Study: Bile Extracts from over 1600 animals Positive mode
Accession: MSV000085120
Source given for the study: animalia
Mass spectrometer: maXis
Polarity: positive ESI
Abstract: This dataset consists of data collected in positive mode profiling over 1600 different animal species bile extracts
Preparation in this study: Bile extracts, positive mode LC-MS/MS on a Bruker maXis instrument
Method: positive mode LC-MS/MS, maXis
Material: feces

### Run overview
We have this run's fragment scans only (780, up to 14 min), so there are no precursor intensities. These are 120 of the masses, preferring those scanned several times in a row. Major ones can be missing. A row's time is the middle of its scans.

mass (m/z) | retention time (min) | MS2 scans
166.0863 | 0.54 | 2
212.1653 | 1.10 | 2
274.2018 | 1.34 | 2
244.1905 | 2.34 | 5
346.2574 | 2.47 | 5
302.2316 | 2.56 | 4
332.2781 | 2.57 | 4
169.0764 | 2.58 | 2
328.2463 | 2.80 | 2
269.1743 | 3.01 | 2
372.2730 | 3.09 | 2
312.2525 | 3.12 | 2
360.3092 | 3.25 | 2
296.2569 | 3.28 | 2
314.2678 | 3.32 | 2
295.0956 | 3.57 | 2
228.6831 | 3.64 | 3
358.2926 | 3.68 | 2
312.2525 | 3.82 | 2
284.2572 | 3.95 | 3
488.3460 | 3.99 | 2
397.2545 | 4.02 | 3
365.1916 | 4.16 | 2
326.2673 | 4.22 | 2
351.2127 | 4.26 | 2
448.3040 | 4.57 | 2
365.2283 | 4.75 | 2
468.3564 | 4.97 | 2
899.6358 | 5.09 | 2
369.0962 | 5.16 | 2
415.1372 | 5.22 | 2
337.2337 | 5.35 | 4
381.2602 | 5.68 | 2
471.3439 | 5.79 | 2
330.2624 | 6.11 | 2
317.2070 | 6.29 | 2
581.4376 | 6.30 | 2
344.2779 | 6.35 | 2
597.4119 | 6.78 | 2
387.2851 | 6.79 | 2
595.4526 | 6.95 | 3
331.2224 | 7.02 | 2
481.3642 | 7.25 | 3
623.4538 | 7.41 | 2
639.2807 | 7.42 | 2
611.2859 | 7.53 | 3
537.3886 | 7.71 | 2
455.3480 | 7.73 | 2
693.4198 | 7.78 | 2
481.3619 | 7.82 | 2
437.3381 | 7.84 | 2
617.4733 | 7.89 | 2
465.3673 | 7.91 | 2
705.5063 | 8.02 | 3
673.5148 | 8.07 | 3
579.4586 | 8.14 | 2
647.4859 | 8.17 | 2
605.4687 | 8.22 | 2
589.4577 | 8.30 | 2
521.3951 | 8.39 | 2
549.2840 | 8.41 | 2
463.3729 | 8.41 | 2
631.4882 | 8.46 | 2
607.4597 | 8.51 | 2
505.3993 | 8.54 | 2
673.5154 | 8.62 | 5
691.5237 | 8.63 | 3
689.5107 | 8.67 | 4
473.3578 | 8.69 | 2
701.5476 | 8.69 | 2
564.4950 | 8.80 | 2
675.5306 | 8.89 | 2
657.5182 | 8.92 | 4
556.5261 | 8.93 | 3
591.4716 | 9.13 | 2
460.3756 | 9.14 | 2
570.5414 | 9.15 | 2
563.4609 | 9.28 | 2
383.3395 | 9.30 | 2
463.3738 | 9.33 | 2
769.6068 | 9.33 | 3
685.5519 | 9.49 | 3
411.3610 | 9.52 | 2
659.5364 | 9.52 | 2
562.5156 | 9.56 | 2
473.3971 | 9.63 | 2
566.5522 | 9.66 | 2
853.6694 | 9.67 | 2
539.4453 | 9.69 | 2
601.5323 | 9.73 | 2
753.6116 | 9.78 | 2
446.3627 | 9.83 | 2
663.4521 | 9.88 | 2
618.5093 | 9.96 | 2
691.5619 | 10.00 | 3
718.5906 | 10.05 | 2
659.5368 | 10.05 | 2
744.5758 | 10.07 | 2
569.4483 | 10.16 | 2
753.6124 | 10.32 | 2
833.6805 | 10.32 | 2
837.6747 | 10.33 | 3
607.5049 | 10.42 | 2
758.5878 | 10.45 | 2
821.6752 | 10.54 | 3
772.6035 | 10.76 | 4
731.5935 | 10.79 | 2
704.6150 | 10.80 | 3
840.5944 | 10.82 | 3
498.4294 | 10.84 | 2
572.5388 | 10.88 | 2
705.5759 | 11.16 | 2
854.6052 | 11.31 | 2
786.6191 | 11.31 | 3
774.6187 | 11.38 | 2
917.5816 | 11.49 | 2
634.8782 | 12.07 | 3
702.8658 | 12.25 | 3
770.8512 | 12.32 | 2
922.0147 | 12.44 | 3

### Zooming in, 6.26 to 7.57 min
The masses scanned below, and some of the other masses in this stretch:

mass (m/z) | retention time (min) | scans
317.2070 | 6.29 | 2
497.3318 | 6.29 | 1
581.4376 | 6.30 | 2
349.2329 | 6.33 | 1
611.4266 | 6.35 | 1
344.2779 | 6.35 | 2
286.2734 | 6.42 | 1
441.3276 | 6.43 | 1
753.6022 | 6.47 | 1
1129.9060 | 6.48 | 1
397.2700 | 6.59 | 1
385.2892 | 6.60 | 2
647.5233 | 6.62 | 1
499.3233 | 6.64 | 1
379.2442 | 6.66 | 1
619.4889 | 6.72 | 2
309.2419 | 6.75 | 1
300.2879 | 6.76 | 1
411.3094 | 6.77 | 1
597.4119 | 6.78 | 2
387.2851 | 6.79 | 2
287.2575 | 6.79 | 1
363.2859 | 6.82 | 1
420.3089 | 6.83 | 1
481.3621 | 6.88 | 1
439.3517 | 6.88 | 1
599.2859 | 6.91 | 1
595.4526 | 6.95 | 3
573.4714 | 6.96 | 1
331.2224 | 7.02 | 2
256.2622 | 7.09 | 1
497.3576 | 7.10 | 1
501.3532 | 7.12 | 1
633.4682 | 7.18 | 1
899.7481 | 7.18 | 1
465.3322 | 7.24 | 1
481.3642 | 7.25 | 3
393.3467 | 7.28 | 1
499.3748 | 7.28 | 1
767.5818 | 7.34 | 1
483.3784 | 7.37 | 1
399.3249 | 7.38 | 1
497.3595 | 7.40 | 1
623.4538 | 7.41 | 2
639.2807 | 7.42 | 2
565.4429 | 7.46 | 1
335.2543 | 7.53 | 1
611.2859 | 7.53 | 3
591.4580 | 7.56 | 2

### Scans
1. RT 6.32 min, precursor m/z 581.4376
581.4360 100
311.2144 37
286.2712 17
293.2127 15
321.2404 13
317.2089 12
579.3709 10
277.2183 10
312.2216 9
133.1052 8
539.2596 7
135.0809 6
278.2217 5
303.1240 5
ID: The ion is C32H62NaO7+. This scan alone may not settle the call.

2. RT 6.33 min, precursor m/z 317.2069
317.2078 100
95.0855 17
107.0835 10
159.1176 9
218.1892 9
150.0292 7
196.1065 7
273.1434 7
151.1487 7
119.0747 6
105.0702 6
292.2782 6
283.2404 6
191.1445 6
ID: C18H30NaO3+; most likely C18H30O3 as [M+Na]+. No structure assigned. This scan alone may not settle the call.
Peaks: 95.0855 = C7H11+; 105.0702 = C8H9+; 151.1487 = C11H19+; 159.1176 = C12H15+; 191.1445 = C13H19O+; 273.1434 = C15H22NaO3+; 317.2078 = C18H30NaO3+ precursor
Candidates for C18H30O3 [M+Na]+, with the chance of each: 19% NP-40, CC(C)(C)CC(C)(C)c1ccc(OCCOCCO)cc1; 81% something else

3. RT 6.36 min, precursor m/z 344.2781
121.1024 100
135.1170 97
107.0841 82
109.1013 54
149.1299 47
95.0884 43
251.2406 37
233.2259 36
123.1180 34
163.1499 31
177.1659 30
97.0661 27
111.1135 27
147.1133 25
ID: Tentative composition C19H38NO4+.
Peaks: 97.0661 = C6H9O+; 107.0841 = C8H11+; 109.1013 = C8H13+; 121.1024 = C9H13+; 123.1180 = C9H15+; 135.1170 = C10H15+; 233.2259 = C17H29+

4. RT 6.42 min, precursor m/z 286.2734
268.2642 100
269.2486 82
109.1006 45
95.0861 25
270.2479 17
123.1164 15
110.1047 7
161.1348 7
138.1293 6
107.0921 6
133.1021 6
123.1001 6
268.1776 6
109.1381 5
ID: [M+H]+ of C17H35NO2; a weak lead is Pentadecanoyl Ethanolamide, CCCCCCCCCCCCCCC(=O)NCCO or something close to it.
Peaks: 95.0861 = C7H11+; 109.1006 = C8H13+; 123.1164 = C9H15+; 133.1021 = C10H13+; 138.1293 = C9H16N+; 268.2642 = C17H34NO+; 269.2486 = C17H33O2+
Candidates for C17H35NO2 [M+H]+, with the chance of each: 14% Pentadecanoyl Ethanolamide, CCCCCCCCCCCCCCC(=O)NCCO; 86% something else

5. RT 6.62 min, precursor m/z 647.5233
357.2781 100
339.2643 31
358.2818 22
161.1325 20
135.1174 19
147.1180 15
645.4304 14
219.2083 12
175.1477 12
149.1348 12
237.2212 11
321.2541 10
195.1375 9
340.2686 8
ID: Low-mass fragments fit 135.1174 C10H15+. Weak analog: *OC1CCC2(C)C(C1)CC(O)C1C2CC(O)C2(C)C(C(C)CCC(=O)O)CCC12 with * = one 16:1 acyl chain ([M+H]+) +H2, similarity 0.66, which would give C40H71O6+.

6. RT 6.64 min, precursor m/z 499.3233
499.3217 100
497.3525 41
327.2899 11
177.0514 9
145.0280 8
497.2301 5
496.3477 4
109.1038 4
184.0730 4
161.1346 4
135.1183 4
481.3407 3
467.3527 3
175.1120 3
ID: Low-mass fragments fit 135.1183 C10H15+.

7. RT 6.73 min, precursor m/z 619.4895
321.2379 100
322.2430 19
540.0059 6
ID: Tentative composition C36H68NaO6+.
Peaks: 321.2379 = C18H34NaO3+

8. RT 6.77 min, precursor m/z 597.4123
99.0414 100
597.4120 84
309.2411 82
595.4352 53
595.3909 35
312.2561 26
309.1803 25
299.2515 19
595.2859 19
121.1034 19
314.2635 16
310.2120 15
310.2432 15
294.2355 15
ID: Tentative composition C35H58NaO6+. Another ion of the same compound would help confirm this.
Peaks: 99.0414 = C3H8NaO2+; 309.1803 = C19H26NaO2+; 597.4120 = C35H58NaO6+ precursor

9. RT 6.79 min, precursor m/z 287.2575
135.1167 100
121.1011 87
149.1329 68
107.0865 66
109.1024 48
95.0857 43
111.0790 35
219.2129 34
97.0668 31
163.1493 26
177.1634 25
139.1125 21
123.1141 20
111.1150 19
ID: C17H35O3+; most likely C17H34O3 as [M+H]+. No structure assigned.
Peaks: 95.0857 = C7H11+; 107.0865 = C8H11+; 109.1024 = C8H13+; 111.0790 = C7H11O+; 111.1150 = C8H15+; 121.1011 = C9H13+; 135.1167 = C10H15+; 139.1125 = C9H15O+; 149.1329 = C11H17+; 219.2129 = C16H27+

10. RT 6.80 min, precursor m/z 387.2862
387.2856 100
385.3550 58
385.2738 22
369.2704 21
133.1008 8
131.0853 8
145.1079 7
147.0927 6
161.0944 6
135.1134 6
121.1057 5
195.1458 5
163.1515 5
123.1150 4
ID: Tentative composition C25H39O3+. This scan alone may not settle the call.

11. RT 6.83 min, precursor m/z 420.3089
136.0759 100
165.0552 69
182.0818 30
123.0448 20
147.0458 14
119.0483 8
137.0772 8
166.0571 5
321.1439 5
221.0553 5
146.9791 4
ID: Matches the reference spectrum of Tyr-C16:0. Formula C25H41NO4, ion [M+H]+, structure CCCCCCCCCCCCCCCC(=O)NC(Cc1ccc(O)cc1)C(=O)O. Chain, branch and double-bond positions are not determined.
Peaks: 119.0483 = C8H7O+; 123.0448 = C7H7O2+; 136.0759 = C8H10NO+; 165.0552 = C9H9O3+; 182.0818 = C9H12NO3+

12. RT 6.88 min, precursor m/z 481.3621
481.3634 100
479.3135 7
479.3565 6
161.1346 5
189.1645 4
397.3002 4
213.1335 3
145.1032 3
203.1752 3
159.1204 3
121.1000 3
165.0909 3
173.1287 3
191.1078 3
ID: Unassigned.

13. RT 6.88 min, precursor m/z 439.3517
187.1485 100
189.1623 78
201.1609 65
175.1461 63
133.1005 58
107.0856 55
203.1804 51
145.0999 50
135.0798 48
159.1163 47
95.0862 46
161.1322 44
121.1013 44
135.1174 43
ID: Tentative composition C30H47O2+.
Peaks: 95.0862 = C7H11+; 107.0856 = C8H11+; 121.1013 = C9H13+; 133.1005 = C10H13+; 135.0798 = C9H11O+; 135.1174 = C10H15+; 145.0999 = C11H13+; 159.1163 = C12H15+; 161.1322 = C12H17+; 175.1461 = C13H19+; 187.1485 = C14H19+; 189.1623 = C14H21+; 203.1804 = C15H23+

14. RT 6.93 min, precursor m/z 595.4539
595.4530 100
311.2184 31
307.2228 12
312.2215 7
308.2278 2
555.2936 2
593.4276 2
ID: C33H64NaO7+; most likely C33H64O7 as [M+Na]+. No structure assigned. Another ion of the same compound would help confirm this.
Peaks: 307.2228 = C17H32NaO3+; 595.4530 = C33H64NaO7+ precursor

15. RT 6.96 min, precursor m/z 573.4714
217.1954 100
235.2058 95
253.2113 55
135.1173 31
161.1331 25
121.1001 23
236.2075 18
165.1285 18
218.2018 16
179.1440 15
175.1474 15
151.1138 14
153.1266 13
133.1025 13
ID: Elutes with scan 14, and the two masses fit one molecule, C33H64O7, as [M+Na]+ there and [M+H]+ here. That would make the ion C33H65O7+.
Peaks: 121.1001 = C9H13+; 133.1025 = C10H13+; 135.1173 = C10H15+; 153.1266 = C10H17O+; 161.1331 = C12H17+; 165.1285 = C11H17O+; 175.1474 = C13H19+; 179.1440 = C12H19O+; 217.1954 = C16H25+; 235.2058 = C16H27O+

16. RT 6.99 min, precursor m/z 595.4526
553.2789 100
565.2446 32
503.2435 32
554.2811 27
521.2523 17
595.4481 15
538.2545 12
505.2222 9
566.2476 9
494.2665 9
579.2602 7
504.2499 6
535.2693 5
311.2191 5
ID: Tentative composition C33H64NaO7+. Another ion of the same compound would help confirm this. Some main peaks are unassigned, so the spectrum may be mixed.

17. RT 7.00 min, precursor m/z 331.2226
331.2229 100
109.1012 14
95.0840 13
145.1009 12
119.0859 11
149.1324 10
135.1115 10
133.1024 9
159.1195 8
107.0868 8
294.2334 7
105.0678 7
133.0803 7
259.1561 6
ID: A weak lead: FA 18:3;O methyl ester, C19H32O3, [M+Na]+. Another ion of the same compound would help confirm this.
Peaks: 107.0868 = C8H11+; 109.1012 = C8H13+; 119.0859 = C9H11+; 133.1024 = C10H13+; 145.1009 = C11H13+; 149.1324 = C11H17+; 331.2229 = C19H32NaO3+ precursor

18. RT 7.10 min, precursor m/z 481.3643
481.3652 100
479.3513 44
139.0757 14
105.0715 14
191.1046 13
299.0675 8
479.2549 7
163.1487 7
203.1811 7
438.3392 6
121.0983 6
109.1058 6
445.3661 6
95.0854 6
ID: Tentative composition C32H49O3+. Another ion of the same compound would help confirm this.

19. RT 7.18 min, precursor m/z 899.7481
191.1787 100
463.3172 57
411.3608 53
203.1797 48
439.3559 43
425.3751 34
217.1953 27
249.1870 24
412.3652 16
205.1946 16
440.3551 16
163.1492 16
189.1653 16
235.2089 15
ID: Low-mass fragments fit 163.1492 C12H19+.

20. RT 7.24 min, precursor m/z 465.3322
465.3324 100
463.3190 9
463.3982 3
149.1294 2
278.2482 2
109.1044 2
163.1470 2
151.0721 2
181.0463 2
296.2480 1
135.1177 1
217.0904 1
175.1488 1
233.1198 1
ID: Tentative composition C29H46NaO3+. Another ion of the same compound would help confirm this.

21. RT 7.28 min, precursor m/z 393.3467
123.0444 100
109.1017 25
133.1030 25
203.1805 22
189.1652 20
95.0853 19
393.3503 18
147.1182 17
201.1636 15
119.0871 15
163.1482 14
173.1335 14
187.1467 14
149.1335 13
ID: Tentative composition C24H45N2O2+. Another ion of the same compound would help confirm this.
Peaks: 95.0853 = C7H11+; 109.1017 = C8H13+; 119.0871 = C9H11+; 123.0444 = C7H7O2+; 147.1182 = C11H15+; 149.1335 = C11H17+; 163.1482 = C12H19+; 173.1335 = C13H17+; 187.1467 = C14H19+; 189.1652 = C14H21+; 201.1636 = C15H21+; 203.1805 = C15H23+; 393.3503 = C24H45N2O2+ precursor

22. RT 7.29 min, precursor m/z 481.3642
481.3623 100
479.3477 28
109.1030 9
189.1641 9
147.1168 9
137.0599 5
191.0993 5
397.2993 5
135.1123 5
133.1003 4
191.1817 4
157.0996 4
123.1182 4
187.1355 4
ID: Tentative composition C32H49O3+. Another ion of the same compound would help confirm this.

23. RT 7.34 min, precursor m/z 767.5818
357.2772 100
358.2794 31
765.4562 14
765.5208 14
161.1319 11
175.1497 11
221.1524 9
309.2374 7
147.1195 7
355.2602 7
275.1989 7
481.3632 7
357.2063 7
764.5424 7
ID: C48H79O7+; most likely C48H78O7 as [M+H]+. No structure assigned. Class: Steroids and steroid derivatives.
Peaks: 161.1319 = C12H17+; 175.1497 = C13H19+; 221.1524 = C14H21O2+; 275.1989 = C18H27O2+; 355.2602 = C24H35O2+; 357.2063 = C22H29O4+; 357.2772 = C24H37O2+; 481.3632 = C32H49O3+
Candidates for C48H78O7 [M+H]+, with the chance of each: 22% CC(CCC(=O)OC1CCC2(C)C(C1)CC(O)C1C2CCC2(C)C(C(C)CCC(=O)O)CCC12)C1CCC2C3C(O)CC4CC(O)CCC4(C)C3CCC12C; 5% CC(CCC(=O)OC1CCC2(C)C(CCC3C2CC(O)C2(C)C(C(C)CCC(=O)O)CCC32)C1)C1CCC2C3CCC4CC(O)CCC4(C)C3CC(O)C12C; 73% something else

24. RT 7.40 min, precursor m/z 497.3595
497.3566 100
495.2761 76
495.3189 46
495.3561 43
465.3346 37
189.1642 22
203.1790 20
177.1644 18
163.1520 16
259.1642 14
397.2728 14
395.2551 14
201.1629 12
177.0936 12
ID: Mass differences fit CH4O to 465.3346.

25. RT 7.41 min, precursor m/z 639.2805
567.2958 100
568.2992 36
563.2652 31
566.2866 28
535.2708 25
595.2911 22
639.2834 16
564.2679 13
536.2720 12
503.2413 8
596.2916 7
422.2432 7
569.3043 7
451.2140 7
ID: Tentative composition C36H39N4O7+. The call may need more than this one scan.
Peaks: 563.2652 = C34H35N4O4+; 567.2958 = C34H39N4O4+; 595.2911 = C35H39N4O5+; 639.2834 = C36H39N4O7+ precursor

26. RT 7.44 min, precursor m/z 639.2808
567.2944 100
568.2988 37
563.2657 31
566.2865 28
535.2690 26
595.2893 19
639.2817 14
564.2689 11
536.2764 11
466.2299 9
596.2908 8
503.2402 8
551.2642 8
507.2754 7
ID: Tentative composition C36H39N4O7+. The call may need more than this one scan.
Peaks: 551.2642 = C33H35N4O4+; 563.2657 = C34H35N4O4+; 567.2944 = C34H39N4O4+; 595.2893 = C35H39N4O5+; 639.2817 = C36H39N4O7+ precursor

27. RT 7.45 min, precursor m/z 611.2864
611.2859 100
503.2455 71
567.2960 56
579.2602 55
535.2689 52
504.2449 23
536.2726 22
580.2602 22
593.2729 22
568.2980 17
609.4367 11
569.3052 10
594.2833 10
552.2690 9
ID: C35H39N4O6+; most likely C35H38N4O6 as [M+H]+. No structure assigned.
Peaks: 504.2449 = C29H34N3O5+; 535.2689 = C33H35N4O3+; 567.2960 = C34H39N4O4+; 579.2602 = C34H35N4O5+; 593.2729 = C35H37N4O5+; 611.2859 = C35H39N4O6+ precursor

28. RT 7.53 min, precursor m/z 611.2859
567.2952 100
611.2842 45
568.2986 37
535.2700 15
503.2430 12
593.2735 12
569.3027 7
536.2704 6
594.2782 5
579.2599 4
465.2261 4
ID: C35H39N4O6+; most likely C35H38N4O6 as [M+H]+. No structure assigned. Class: Tetrapyrroles and derivatives.
Peaks: 535.2700 = C33H35N4O3+; 567.2952 = C34H39N4O4+; 579.2599 = C34H35N4O5+; 593.2735 = C35H37N4O5+; 611.2842 = C35H39N4O6+ precursor
Candidates for C35H38N4O6 [M+H]+, with the chance of each: 23% CCC1c2cc3[nH]c4c(c3C)C(=O)C(C(=O)O)c4c3nc(cc4[nH]c(cc(n2)C1C)c(C(C)=O)c4C)C(C)C3CCC(=O)OC; 77% something else

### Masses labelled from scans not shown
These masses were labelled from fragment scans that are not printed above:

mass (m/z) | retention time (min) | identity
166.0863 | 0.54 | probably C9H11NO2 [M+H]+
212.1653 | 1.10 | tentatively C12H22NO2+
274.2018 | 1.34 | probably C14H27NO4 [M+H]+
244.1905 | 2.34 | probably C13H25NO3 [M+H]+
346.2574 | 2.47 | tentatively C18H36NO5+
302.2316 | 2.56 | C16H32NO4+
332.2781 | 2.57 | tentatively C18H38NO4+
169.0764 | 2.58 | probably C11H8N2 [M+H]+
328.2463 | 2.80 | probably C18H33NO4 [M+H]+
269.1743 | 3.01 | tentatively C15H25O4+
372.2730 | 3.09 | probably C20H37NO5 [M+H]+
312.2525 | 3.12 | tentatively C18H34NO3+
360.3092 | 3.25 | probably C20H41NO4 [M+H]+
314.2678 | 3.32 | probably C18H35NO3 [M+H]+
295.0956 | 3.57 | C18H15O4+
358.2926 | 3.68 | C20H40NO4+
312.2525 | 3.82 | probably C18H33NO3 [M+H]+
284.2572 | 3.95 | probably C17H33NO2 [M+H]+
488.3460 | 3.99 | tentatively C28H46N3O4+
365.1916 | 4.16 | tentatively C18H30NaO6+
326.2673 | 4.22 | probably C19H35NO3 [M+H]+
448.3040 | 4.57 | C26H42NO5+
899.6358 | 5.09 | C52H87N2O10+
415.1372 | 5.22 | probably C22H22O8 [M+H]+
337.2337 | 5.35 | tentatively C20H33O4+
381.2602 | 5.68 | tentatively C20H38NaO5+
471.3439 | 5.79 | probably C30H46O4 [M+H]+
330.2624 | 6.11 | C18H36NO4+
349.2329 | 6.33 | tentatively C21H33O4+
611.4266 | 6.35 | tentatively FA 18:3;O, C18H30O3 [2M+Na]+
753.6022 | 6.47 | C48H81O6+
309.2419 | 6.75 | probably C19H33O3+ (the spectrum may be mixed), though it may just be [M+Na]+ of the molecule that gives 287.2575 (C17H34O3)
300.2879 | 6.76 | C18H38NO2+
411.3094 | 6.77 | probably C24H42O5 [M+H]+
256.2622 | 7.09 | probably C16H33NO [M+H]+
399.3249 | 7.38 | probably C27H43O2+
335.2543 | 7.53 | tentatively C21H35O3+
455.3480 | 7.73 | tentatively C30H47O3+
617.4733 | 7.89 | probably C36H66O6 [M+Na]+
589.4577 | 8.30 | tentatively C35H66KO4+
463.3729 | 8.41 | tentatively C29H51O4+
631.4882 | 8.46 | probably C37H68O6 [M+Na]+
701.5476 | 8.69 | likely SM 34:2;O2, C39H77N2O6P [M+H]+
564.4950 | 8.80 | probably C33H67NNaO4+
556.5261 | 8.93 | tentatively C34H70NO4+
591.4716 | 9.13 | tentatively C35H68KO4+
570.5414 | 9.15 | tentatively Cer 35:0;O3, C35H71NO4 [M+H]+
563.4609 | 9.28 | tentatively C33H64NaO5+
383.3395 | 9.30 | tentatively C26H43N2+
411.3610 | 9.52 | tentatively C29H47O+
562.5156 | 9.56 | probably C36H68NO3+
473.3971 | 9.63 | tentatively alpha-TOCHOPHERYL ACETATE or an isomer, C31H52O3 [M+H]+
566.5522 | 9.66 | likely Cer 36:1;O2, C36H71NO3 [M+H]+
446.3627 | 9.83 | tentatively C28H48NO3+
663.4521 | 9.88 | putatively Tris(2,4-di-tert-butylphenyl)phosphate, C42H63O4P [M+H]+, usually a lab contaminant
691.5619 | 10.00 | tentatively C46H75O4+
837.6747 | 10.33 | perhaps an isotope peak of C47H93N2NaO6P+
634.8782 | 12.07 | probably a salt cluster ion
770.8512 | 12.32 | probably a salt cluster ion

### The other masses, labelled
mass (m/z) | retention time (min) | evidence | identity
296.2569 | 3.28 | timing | probably [M+H-H2O]+ of the molecule that gives 314.2678 (C18H35NO3)
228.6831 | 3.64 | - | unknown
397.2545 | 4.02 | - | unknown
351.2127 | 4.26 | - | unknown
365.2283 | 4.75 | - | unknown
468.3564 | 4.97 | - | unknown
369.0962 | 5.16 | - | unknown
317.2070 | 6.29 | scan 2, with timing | probably [M+Na]+ of the molecule that gives 611.4266 (tentatively FA 18:3;O)
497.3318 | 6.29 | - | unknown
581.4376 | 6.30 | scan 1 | probably C32H62NaO7+
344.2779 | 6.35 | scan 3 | tentatively C19H38NO4+
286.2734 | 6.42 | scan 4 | tentatively Pentadecanoyl Ethanolamide or an isomer, C17H35NO2 [M+H]+
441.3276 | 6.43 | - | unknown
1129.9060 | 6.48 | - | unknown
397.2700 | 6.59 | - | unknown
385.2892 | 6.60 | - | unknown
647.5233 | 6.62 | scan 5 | unknown
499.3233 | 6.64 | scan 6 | unknown
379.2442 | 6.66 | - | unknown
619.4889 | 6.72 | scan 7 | tentatively C36H68NaO6+
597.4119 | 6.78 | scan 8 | tentatively C35H58NaO6+
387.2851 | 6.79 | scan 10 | tentatively C25H39O3+
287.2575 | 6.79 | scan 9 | probably C17H34O3 [M+H]+
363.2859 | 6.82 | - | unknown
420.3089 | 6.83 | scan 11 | putatively Tyr-C16:0 or an isomer, C25H41NO4 [M+H]+
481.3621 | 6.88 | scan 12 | unknown
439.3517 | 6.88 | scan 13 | tentatively C30H47O2+
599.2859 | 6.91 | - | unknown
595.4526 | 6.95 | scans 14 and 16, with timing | probably [M+Na]+ of the molecule that gives 573.4714 (C33H64O7)
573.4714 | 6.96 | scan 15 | probably C33H64O7 [M+H]+
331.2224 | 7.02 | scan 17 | tentatively FA 18:3;O methyl ester, C19H32O3 [M+Na]+
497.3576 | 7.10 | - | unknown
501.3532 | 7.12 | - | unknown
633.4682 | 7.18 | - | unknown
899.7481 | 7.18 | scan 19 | unknown
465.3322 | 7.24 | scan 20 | tentatively C29H46NaO3+
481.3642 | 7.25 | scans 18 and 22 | tentatively C32H49O3+
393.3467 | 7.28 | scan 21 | tentatively C24H45N2O2+
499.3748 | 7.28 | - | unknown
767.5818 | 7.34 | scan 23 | probably C48H78O7 [M+H]+
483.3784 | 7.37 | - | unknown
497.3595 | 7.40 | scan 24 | unknown
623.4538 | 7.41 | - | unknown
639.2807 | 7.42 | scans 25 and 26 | tentatively C36H39N4O7+
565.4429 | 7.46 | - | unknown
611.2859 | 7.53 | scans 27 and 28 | probably C35H38N4O6 [M+H]+
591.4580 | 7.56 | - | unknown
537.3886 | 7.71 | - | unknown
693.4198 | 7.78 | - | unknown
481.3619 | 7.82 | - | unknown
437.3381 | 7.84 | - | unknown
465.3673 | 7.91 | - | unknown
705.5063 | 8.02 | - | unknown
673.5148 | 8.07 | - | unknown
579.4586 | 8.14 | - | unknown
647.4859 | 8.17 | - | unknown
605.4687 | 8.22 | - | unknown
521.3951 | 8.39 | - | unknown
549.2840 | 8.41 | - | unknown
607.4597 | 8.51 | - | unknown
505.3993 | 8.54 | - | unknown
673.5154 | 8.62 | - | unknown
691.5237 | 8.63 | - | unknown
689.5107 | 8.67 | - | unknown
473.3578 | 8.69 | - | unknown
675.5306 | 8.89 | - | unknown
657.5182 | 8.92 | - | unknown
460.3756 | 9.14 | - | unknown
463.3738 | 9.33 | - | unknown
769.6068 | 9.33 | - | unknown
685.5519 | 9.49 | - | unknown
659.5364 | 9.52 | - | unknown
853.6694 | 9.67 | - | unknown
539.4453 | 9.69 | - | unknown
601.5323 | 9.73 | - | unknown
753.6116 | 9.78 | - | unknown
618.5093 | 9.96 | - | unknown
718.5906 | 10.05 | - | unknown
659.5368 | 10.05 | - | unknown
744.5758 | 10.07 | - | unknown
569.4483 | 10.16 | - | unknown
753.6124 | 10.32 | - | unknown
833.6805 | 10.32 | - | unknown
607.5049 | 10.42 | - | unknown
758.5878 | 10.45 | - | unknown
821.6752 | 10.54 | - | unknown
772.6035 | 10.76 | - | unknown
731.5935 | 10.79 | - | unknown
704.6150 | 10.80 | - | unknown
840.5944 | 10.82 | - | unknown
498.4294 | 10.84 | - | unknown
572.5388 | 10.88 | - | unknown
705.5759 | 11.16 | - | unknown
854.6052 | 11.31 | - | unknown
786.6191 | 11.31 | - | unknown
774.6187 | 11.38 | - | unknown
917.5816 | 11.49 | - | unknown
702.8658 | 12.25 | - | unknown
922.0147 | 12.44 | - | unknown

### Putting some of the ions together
- At 3.32 min, 2 masses probably come from one molecule, C18H35NO3: 314.2678 [M+H]+ and 296.2569 [M+H-H2O]+.
- At 6.35 min, 2 masses probably come from one molecule, tentatively FA 18:3;O (C18H30O3): 611.4266 [2M+Na]+ and 317.2070 [M+Na]+.
- At 6.96 min, 2 masses probably come from one molecule, C33H64O7: 573.4714 [M+H]+ and 595.4526 [M+Na]+.